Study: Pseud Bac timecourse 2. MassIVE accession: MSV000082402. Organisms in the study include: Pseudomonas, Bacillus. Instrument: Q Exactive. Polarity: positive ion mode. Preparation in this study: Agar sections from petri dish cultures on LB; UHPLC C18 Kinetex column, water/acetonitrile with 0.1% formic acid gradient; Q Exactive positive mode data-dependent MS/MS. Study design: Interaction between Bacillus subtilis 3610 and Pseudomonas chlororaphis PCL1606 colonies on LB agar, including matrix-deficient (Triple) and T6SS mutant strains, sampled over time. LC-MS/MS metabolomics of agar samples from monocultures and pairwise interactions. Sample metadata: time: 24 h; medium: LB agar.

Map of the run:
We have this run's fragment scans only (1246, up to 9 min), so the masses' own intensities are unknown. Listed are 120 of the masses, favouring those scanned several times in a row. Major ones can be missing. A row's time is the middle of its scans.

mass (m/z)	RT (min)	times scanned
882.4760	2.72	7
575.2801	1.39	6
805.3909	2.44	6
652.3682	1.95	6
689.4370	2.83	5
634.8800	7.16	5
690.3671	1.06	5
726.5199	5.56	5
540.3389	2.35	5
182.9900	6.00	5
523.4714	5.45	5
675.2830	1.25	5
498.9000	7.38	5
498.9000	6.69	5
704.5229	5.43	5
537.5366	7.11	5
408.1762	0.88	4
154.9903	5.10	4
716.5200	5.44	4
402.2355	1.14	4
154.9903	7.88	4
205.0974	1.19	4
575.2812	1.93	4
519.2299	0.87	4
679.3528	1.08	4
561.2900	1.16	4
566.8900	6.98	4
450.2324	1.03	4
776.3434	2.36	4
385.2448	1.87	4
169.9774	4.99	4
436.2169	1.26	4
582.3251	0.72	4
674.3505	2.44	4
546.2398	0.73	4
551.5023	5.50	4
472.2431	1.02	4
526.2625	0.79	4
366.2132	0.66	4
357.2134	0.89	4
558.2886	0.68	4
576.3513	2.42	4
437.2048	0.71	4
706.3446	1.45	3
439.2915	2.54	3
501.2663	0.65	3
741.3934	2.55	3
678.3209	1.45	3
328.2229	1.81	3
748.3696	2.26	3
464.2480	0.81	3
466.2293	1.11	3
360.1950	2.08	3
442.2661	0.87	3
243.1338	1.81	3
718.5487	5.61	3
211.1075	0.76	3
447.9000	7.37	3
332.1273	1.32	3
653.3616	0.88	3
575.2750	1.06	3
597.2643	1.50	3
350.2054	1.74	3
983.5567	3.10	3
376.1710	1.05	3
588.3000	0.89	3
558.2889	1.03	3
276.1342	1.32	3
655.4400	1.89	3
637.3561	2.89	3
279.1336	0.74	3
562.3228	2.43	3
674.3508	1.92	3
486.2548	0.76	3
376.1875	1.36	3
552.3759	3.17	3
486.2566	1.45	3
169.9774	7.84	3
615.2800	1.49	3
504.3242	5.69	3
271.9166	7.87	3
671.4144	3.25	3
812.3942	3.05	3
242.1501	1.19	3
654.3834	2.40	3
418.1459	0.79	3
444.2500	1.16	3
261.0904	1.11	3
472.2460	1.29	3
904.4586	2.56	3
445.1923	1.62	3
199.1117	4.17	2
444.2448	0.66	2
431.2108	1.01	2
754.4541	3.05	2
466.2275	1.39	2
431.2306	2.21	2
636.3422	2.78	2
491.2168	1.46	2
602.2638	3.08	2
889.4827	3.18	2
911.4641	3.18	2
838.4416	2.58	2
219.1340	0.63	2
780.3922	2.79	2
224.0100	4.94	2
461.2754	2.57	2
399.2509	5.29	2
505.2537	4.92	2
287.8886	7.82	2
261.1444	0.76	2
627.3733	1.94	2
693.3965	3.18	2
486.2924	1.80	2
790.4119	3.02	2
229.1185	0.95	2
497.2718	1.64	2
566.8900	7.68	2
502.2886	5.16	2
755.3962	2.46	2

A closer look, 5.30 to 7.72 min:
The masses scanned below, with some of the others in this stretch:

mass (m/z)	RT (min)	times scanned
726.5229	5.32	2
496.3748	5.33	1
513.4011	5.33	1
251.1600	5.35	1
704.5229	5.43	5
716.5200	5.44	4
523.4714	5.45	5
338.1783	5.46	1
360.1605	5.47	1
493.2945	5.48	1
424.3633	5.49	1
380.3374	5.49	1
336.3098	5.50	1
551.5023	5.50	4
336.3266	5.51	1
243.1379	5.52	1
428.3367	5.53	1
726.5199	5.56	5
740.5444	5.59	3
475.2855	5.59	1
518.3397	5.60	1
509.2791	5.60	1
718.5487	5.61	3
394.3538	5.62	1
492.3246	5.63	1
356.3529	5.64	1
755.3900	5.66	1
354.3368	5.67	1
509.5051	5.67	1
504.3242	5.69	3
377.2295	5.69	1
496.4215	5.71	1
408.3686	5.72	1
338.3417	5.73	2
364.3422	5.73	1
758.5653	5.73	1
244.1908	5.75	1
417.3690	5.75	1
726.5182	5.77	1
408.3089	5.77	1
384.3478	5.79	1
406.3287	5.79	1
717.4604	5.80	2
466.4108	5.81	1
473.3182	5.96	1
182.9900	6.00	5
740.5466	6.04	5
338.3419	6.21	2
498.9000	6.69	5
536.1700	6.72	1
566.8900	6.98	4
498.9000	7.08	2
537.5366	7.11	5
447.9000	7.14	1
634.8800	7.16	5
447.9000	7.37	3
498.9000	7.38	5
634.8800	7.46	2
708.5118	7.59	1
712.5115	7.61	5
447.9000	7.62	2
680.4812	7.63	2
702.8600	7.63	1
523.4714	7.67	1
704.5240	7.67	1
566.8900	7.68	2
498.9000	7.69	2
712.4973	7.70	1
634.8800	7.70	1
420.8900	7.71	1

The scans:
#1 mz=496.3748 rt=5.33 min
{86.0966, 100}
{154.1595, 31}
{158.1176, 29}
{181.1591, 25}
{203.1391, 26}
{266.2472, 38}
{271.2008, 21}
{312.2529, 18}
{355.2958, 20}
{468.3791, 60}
Ion C27H50N3O5+, likely [M+H]+ of C27H49N3O5; structure open. Confidence 1.00. Class: Peptidomimetics.
Candidates for C27H49N3O5 [M+H]+, with the chance of each: CCCCCCCCCC1CC(=O)NC(CC(C)C)C(=O)NC(CC(C)C)C(=O)NC(C)C(=O)O1 (in silico): 14% | CCCCCCCCCC1CC(=O)NC(CC(C)C)C(=O)NC(C)C(=O)NC(CC(C)C)C(=O)O1 (in silico): 3% | other: 83%
Fragment ions: 86.0966: C5H12N+ | 154.1595: C10H20N+ | 158.1176: C8H16NO2+ | 181.1591: C12H21O+ | 203.1391: C9H19N2O3+ | 266.2472: C17H32NO+ | 271.2008: C14H27N2O3+ | 312.2529: C18H34NO3+ | 355.2958: C20H39N2O3+ | 468.3791: C26H50N3O4+ (loss of CO)

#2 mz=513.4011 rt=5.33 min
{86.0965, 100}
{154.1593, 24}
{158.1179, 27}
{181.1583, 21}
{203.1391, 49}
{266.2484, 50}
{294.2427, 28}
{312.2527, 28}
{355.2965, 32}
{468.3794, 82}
Elutes with scan 1, and the two masses fit one molecule, C27H49N3O5, as [M+H]+ there and [M+NH4]+ here. That would make the ion C27H53N4O5+.
Fragment ions: 86.0965: C5H12N+ | 154.1593: C10H20N+ | 158.1179: C8H16NO2+ | 181.1583: C12H21O+ | 203.1391: C9H19N2O3+ | 266.2484: C17H32NO+ | 294.2427: C18H32NO2+ | 312.2527: C18H34NO3+ | 355.2965: C20H39N2O3+ | 468.3794: C26H50N3O4+ (loss of CH3NO)

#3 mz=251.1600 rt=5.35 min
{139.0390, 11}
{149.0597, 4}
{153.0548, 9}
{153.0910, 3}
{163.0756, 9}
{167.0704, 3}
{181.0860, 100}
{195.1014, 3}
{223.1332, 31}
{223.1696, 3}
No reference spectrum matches. Formula: undetermined.

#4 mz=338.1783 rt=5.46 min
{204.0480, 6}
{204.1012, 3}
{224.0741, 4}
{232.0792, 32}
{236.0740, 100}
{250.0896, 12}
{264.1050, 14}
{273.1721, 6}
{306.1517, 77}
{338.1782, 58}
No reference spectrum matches. Formula candidates: C18H28NO3S+ 0.51. Top candidate: [M+H]+ of C18H27NO3S. Under C18H28NO3S+: fragment formulas: 306.1517 C17H24NO2S+, 264.1050 C14H18NO2S+, 250.0896 C13H16NO2S+, 236.0740 C12H14NO2S+. Precursor loses CH4O to 306.1517.

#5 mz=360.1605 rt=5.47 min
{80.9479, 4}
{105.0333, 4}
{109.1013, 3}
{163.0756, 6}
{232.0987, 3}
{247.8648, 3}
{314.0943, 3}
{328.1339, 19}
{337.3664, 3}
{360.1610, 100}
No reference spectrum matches. Formula candidates: C23H22NO3+ 0.23. Precursor loses CH4O to 328.1339. By mass alone: 109.1013 C8H13+.

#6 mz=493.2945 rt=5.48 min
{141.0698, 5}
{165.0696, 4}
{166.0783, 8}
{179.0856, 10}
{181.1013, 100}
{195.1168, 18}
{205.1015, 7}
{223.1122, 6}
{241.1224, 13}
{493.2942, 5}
Best ion formula, uncertain: C31H41O5+. Confidence 0.58.
Fragment ions: 141.0698: C11H9+ | 179.0856: C14H11+ | 181.1013: C14H13+ | 195.1168: C15H15+ | 205.1015: C16H13+ | 223.1122: C16H15O+ | 241.1224: C16H17O2+ | 493.2942: C31H41O5+ precursor

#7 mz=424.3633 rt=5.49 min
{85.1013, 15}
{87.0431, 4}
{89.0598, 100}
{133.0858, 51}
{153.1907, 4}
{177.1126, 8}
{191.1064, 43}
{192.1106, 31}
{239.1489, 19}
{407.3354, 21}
[M+NH4]+ of C22H46O6; probably Laureth-5, CCCCCCCCCCCCOCCOCCOCCOCCOCCO or a near isomer. Confidence 0.78. Class: Organooxygen compounds.
Fragment ions: 85.1013: C6H13+ | 87.0431: C4H7O2+ | 239.1489: C10H23O6+ | 407.3354: C22H47O6+ (loss of NH3)

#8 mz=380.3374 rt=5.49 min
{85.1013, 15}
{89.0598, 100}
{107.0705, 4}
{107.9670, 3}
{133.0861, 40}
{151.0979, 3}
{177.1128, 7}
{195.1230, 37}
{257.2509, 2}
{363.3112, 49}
[M+NH4]+ of C20H42O5; probably 3,6,9,12-Tetraoxatetracosan-1-ol, CCCCCCCCCCCCOCCOCCOCCOCCO or a near isomer. Confidence 0.83. Class: Organooxygen compounds.
Fragment ions: 85.1013: C6H13+ | 195.1230: C8H19O5+ | 363.3112: C20H43O5+ (loss of NH3)

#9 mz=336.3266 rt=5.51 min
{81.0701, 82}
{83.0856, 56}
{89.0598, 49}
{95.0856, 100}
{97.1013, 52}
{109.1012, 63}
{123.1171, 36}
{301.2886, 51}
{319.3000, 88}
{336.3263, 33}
Ion C22H42NO+, likely [M+H]+ of C22H41NO; structure open. Confidence 0.94.
Fragment ions: 81.0701: C6H9+ | 83.0856: C6H11+ | 95.0856: C7H11+ | 97.1013: C7H13+ | 109.1012: C8H13+ | 123.1171: C9H15+ | 301.2886: C22H37+ (loss of H2O + NH3) | 319.3000: C22H39O+ (loss of NH3) | 336.3263: C22H42NO+ precursor

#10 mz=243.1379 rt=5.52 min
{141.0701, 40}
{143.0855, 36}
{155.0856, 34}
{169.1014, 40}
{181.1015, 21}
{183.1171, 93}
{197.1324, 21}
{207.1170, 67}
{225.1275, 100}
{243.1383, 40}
Ion formula C16H19O2+; adduct and structure open. Confidence 1.00.
Fragment ions: 141.0701: C11H9+ | 143.0855: C11H11+ | 155.0856: C12H11+ (loss of C4H8O2) | 169.1014: C13H13+ (loss of C3H6O2) | 181.1015: C14H13+ (loss of C2H6O2) | 183.1171: C14H15+ (loss of C2H4O2) | 197.1324: C15H17+ (loss of CH2O2) | 207.1170: C16H15+ (loss of 2 H2O) | 225.1275: C16H17O+ (loss of H2O) | 243.1383: C16H19O2+ precursor

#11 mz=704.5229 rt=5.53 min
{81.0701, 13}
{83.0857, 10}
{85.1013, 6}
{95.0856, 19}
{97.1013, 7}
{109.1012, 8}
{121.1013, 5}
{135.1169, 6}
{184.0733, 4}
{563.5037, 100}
PE 33:1, C38H74NO8P, [M+H]+; phosphatidylethanolamine by its class-specific fragments.
Fragment ions: 81.0701: C6H9+ | 83.0857: C6H11+ | 85.1013: C6H13+ | 95.0856: C7H11+ | 97.1013: C7H13+ | 109.1012: C8H13+ | 121.1013: C9H13+ | 135.1169: C10H15+ | 563.5037: C36H67O4+

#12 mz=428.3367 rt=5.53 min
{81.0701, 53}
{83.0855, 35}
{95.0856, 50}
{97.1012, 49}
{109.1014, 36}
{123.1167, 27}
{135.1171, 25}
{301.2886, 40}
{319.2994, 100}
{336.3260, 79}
Ion formula C24H46NO5+; adduct and structure open. Confidence 0.96.
Fragment ions: 81.0701: C6H9+ | 83.0855: C6H11+ | 95.0856: C7H11+ | 97.1012: C7H13+ | 109.1014: C8H13+ | 123.1167: C9H15+ | 135.1171: C10H15+ | 301.2886: C22H37+ | 319.2994: C22H39O+ | 336.3260: C22H42NO+ (loss of C2H4O4)

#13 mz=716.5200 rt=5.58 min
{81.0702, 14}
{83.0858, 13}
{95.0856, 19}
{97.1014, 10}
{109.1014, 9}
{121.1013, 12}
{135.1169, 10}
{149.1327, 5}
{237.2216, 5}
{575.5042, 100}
[M+H]+ of PE 34:2, C39H74NO8P (rule-based lipid annotation). Sum composition; the individual chains are not resolved.
Fragment ions: 81.0702: C6H9+ | 83.0858: C6H11+ | 95.0856: C7H11+ | 97.1014: C7H13+ | 109.1014: C8H13+ | 121.1013: C9H13+ | 135.1169: C10H15+ | 149.1327: C11H17+ | 237.2216: C16H29O+ | 575.5042: C37H67O4+

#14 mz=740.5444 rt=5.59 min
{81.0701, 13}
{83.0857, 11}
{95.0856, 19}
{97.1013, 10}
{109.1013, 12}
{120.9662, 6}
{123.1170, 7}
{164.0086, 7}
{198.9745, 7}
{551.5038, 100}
Level 3: PG 32:0 | C38H75O10P | [M+NH4]+. Sum composition; the individual chains are not resolved.
Fragment ions: 81.0701: C6H9+ | 83.0857: C6H11+ | 95.0856: C7H11+ | 97.1013: C7H13+ | 109.1013: C8H13+ | 123.1170: C9H15+ | 551.5038: C35H67O4+

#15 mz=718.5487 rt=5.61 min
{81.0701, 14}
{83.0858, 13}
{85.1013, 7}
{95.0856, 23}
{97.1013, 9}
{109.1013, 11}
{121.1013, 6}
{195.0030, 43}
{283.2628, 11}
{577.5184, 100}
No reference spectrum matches. Formula: undetermined. By mass alone: 121.1013 C9H13+, 109.1013 C8H13+, 97.1013 C7H13+, 95.0856 C7H11+, 85.1013 C6H13+, 83.0858 C6H11+, 81.0701 C6H9+.

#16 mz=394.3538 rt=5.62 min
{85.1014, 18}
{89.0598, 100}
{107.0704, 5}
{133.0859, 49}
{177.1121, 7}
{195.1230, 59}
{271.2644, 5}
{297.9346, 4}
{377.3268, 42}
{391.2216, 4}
Ion C21H48NO5+, likely [M+NH4]+ of C21H44O5; structure open. Confidence 0.94. Class: Organooxygen compounds.
Candidates for C21H44O5 [M+NH4]+, with the chance of each: 2-[2-[2-(2-tridecoxyethoxy)ethoxy]ethoxy]ethanol, CCCCCCCCCCCCCOCCOCCOCCOCCO: 13% | 2-[2-[2-(2-tridecan-7-yloxyethoxy)ethoxy]ethoxy]ethanol, CCCCCCC(CCCCCC)OCCOCCOCCOCCO: 6% | CCCCCCCCCCCC(C)OCCOCCOCCOCCO (in silico): 4% | other: 77%
Fragment ions: 85.1014: C6H13+ | 107.0704: C4H11O3+ | 195.1230: C8H19O5+ | 377.3268: C21H45O5+ (loss of NH3)

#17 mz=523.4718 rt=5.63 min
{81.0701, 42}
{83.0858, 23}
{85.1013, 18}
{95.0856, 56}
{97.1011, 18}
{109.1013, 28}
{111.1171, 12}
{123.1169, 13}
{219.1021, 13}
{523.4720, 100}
Best ion formula, uncertain: C33H63O4+. Confidence 0.66.
Fragment ions: 81.0701: C6H9+ | 83.0858: C6H11+ | 85.1013: C6H13+ | 95.0856: C7H11+ | 97.1011: C7H13+ | 109.1013: C8H13+ | 111.1171: C8H15+ | 123.1169: C9H15+ | 523.4720: C33H63O4+ precursor

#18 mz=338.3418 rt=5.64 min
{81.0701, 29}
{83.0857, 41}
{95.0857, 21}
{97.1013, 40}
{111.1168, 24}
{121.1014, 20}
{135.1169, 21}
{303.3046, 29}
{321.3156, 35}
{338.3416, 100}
Ion formula C22H44NO+; adduct and structure open. Confidence 1.00. Class: Fatty Acyls.
Fragment ions: 81.0701: C6H9+ | 83.0857: C6H11+ | 95.0857: C7H11+ | 97.1013: C7H13+ | 111.1168: C8H15+ | 121.1014: C9H13+ | 135.1169: C10H15+ | 303.3046: C22H39+ (loss of H2O + NH3) | 321.3156: C22H41O+ (loss of NH3) | 338.3416: C22H44NO+ precursor

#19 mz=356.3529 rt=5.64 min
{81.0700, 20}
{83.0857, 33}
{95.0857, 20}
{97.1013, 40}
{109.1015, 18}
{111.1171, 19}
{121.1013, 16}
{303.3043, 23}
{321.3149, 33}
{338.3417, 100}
Ion formula C22H46NO2+; adduct and structure open. Confidence 1.00. Class: Fatty Acyls.
Fragment ions: 81.0700: C6H9+ | 83.0857: C6H11+ | 95.0857: C7H11+ | 97.1013: C7H13+ | 109.1015: C8H13+ | 111.1171: C8H15+ | 121.1013: C9H13+ | 303.3043: C22H39+ (loss of 2 H2O + NH3) | 321.3149: C22H41O+ (loss of H2O + NH3) | 338.3417: C22H44NO+ (loss of H2O)

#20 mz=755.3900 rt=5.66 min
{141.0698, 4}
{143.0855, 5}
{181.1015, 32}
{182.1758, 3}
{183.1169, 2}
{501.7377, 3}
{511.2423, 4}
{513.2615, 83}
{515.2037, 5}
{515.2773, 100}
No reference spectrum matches. Formula candidates: C44H55N2O9+ 0.16.

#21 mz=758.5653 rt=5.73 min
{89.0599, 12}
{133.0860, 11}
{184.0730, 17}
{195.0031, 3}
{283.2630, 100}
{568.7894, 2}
[M+NH4]+ of C38H76O13; probably CCCCCCCCCCCCCCCC(=O)OCCOCCOCCOCCOCCOCCOCCOCCOCCOCCOCCO or a near isomer. Confidence 0.74.
Fragment ions: 89.0599: C4H9O2+ | 133.0860: C6H13O3+ | 283.2630: C18H35O2+

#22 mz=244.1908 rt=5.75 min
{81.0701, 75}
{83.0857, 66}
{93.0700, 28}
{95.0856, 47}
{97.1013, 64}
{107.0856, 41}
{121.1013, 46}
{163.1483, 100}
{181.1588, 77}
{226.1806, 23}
Ion formula C13H26NO3+; adduct and structure open. Confidence 1.00.
Fragment ions: 81.0701: C6H9+ | 83.0857: C6H11+ | 93.0700: C7H9+ | 95.0856: C7H11+ | 97.1013: C7H13+ | 107.0856: C8H11+ | 121.1013: C9H13+ | 163.1483: C12H19+ | 181.1588: C12H21O+ (loss of CH5NO2) | 226.1806: C13H24NO2+ (loss of H2O)

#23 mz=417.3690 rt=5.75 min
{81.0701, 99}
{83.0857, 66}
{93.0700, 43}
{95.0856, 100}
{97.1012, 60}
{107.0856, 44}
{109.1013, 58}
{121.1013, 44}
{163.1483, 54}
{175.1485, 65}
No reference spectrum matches. Formula candidates: C23H49N2O4+ 0.67. Under C23H49N2O4+: peaks explained: 175.1485 C13H19+, 163.1483 C12H19+, 121.1013 C9H13+, 109.1013 C8H13+, 107.0856 C8H11+, 97.1012 C7H13+, 95.0856 C7H11+, 93.0700 C7H9+, 83.0857 C6H11+, 81.0701 C6H9+.

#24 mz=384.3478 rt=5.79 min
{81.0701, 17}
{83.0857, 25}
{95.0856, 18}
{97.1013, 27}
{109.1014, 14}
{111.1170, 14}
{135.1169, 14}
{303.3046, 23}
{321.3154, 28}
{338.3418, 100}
Ion C23H46NO3+, likely [M+H]+ of C23H45NO3; structure open. Confidence 0.98.
Candidates for C23H45NO3 [M+H]+, with the chance of each: 23-amino-23-oxotricosanoic acid, NC(=O)CCCCCCCCCCCCCCCCCCCCCC(=O)O: 14% | other: 86%
Fragment ions: 81.0701: C6H9+ | 83.0857: C6H11+ | 95.0856: C7H11+ | 97.1013: C7H13+ | 109.1014: C8H13+ | 111.1170: C8H15+ | 135.1169: C10H15+ | 303.3046: C22H39+ | 321.3154: C22H41O+ (loss of CH5NO2) | 338.3418: C22H44NO+ (loss of CH2O2)

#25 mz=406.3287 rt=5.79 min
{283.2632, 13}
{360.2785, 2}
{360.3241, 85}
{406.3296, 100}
Elutes with scan 24, and the two masses fit one molecule, C23H45NO3, as [M+H]+ there and [M+Na]+ here. That would make the ion C23H45NNaO3+.
Candidates for C23H45NO3 [M+Na]+, with the chance of each: Serinolamide A, CCCCCCCCCCCCCC=CCCC(=O)N(C)C(CO)COC: 18% | 11-(dodecanoylamino)undecanoic acid, CCCCCCCCCCCC(=O)NCCCCCCCCCCC(=O)O: 3% | other: 79%
Fragment ions: 283.2632: C18H35O2+ | 360.3241: C22H43NNaO+ (loss of CH2O2) | 406.3296: C23H45NNaO3+ precursor

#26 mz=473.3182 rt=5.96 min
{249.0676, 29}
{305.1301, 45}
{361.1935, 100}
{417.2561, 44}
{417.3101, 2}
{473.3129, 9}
Ion C29H46O3P+, likely [M+H]+ of C29H45O3P; structure open. Confidence 0.92. Class: Benzene and substituted derivatives.
Candidates for C29H45O3P [M+H]+, with the chance of each: CC(C)(C)c1ccc(OP(C)(=O)Oc2ccc(C(C)(C)C)cc2C(C)(C)C)c(C(C)(C)C)c1: 25% | bis(2,4-ditert-butylphenyl) methyl phosphite, COP(Oc1ccc(C(C)(C)C)cc1C(C)(C)C)Oc1ccc(C(C)(C)C)cc1C(C)(C)C: 14% | Cc1cc(C(C)(C)C)c(OP(O)Oc2ccc(C(C)(C)C)cc2C(C)(C)C)c(C(C)(C)C)c1: 11% | other: 50%
Fragment ions: 249.0676: C13H14O3P+ | 305.1301: C17H22O3P+ | 361.1935: C21H30O3P+ | 417.2561: C25H38O3P+ (loss of C4H8) | 473.3129: C29H46O3P+ precursor

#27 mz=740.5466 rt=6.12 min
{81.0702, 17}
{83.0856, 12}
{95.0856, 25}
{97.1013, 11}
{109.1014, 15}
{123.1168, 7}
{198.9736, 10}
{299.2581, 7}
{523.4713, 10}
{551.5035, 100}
[M+NH4]+ of PG 32:0, C38H75O10P (rule-based lipid annotation).
Fragment ions: 81.0702: C6H9+ | 83.0856: C6H11+ | 95.0856: C7H11+ | 97.1013: C7H13+ | 109.1014: C8H13+ | 123.1168: C9H15+ | 299.2581: C18H35O3+ | 523.4713: C33H63O4+ | 551.5035: C35H67O4+

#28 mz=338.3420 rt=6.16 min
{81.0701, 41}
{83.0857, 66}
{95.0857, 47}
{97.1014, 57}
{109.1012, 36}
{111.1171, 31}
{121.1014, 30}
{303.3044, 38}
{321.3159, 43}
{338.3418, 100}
Ion formula C22H44NO+; adduct and structure open. Confidence 1.00. Class: Fatty Acyls. May be an in-source fragment.
Fragment ions: 81.0701: C6H9+ | 83.0857: C6H11+ | 95.0857: C7H11+ | 97.1014: C7H13+ | 109.1012: C8H13+ | 111.1171: C8H15+ | 121.1014: C9H13+ | 303.3044: C22H39+ (loss of H2O + NH3) | 321.3159: C22H41O+ (loss of NH3) | 338.3418: C22H44NO+ precursor

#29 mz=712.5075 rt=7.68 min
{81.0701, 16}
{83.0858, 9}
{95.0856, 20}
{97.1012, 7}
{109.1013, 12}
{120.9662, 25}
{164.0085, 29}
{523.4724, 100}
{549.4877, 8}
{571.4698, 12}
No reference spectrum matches. Formula: undetermined. By mass alone: 109.1013 C8H13+, 97.1012 C7H13+, 95.0856 C7H11+, 83.0858 C6H11+, 81.0701 C6H9+.

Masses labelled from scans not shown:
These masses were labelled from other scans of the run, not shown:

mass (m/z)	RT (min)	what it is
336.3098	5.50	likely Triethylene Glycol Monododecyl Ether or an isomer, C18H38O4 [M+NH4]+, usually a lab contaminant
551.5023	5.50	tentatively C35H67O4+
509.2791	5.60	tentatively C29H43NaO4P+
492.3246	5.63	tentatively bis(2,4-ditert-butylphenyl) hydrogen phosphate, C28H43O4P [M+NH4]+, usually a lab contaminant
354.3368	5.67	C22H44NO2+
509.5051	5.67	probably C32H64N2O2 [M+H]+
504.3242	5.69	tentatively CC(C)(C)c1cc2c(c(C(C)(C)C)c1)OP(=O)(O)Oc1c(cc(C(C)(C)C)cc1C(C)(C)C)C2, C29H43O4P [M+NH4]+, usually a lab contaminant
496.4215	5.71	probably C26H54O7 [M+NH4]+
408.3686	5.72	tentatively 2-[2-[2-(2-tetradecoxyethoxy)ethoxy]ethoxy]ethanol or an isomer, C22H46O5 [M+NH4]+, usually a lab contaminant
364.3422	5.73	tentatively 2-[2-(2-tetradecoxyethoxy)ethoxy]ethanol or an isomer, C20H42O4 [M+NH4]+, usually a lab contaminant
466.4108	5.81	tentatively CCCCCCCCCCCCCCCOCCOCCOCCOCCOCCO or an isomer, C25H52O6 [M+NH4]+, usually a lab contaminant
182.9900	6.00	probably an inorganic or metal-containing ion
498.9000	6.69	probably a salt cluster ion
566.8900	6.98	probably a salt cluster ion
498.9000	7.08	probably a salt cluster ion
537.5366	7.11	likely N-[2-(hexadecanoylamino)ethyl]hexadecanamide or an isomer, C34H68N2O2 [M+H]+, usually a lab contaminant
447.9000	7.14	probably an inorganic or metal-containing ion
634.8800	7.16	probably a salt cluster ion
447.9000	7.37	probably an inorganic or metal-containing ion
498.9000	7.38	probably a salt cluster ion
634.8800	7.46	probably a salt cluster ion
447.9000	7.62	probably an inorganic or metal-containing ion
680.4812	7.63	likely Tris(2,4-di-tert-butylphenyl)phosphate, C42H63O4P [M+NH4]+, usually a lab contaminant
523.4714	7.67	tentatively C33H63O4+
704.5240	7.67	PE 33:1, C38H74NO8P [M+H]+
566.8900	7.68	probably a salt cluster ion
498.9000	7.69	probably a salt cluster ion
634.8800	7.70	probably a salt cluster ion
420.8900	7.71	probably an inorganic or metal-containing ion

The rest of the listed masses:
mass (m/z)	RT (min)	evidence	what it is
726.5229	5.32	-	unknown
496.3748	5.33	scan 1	probably C27H49N3O5 [M+H]+
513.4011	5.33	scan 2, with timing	probably [M+NH4]+ of the molecule that gives 496.3748 (C27H49N3O5)
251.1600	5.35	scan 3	unknown
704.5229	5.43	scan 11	PE 33:1, C38H74NO8P [M+H]+
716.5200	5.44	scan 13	PE 34:2, C39H74NO8P [M+H]+
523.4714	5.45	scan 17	tentatively C33H63O4+
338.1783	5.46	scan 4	unknown
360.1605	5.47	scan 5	unknown
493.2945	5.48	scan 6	tentatively C31H41O5+
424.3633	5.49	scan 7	likely Laureth-5 or an isomer, C22H46O6 [M+NH4]+, usually a lab contaminant
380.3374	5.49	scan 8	likely 3,6,9,12-Tetraoxatetracosan-1-ol or an isomer, C20H42O5 [M+NH4]+, usually a lab contaminant
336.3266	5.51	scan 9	probably C22H41NO [M+H]+
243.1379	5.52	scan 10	C16H19O2+
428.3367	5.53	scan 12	C24H46NO5+
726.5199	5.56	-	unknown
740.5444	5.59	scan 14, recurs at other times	PG 32:0 or its isomer BMP, C38H75O10P [M+NH4]+ (perhaps background, or a peak's tail)
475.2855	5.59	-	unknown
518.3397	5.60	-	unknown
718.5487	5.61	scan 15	unknown
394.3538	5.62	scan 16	probably C21H44O5 [M+NH4]+
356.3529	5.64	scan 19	C22H46NO2+
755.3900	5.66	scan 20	unknown
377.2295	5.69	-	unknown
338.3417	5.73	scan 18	C22H44NO+
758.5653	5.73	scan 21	likely CCCCCCCCCCCCCCCC(=O)OCCOCCOCCOCCOCCOCCOCCOCCOCCOCCOCCO or an isomer, C38H76O13 [M+NH4]+, usually a lab contaminant
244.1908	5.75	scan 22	C13H26NO3+
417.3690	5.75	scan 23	unknown
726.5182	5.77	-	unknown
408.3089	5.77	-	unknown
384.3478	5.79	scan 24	probably C23H45NO3 [M+H]+
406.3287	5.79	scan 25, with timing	probably [M+Na]+ of the molecule that gives 384.3478 (C23H45NO3)
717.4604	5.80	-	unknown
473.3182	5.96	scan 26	probably C29H45O3P [M+H]+
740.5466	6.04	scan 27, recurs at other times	PG 32:0 or its isomer BMP, C38H75O10P [M+NH4]+ (perhaps background, or a peak's tail)
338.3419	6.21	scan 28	C22H44NO+
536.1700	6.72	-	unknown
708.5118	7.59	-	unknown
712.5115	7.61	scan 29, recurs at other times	unknown (perhaps background, or a peak's tail)
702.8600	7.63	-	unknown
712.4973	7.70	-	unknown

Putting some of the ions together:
- At 5.33 min, 2 masses probably come from one molecule, C27H49N3O5: 496.3748 [M+H]+ and 513.4011 [M+NH4]+.
- At 5.79 min, 2 masses probably come from one molecule, C23H45NO3: 384.3478 [M+H]+ and 406.3287 [M+Na]+.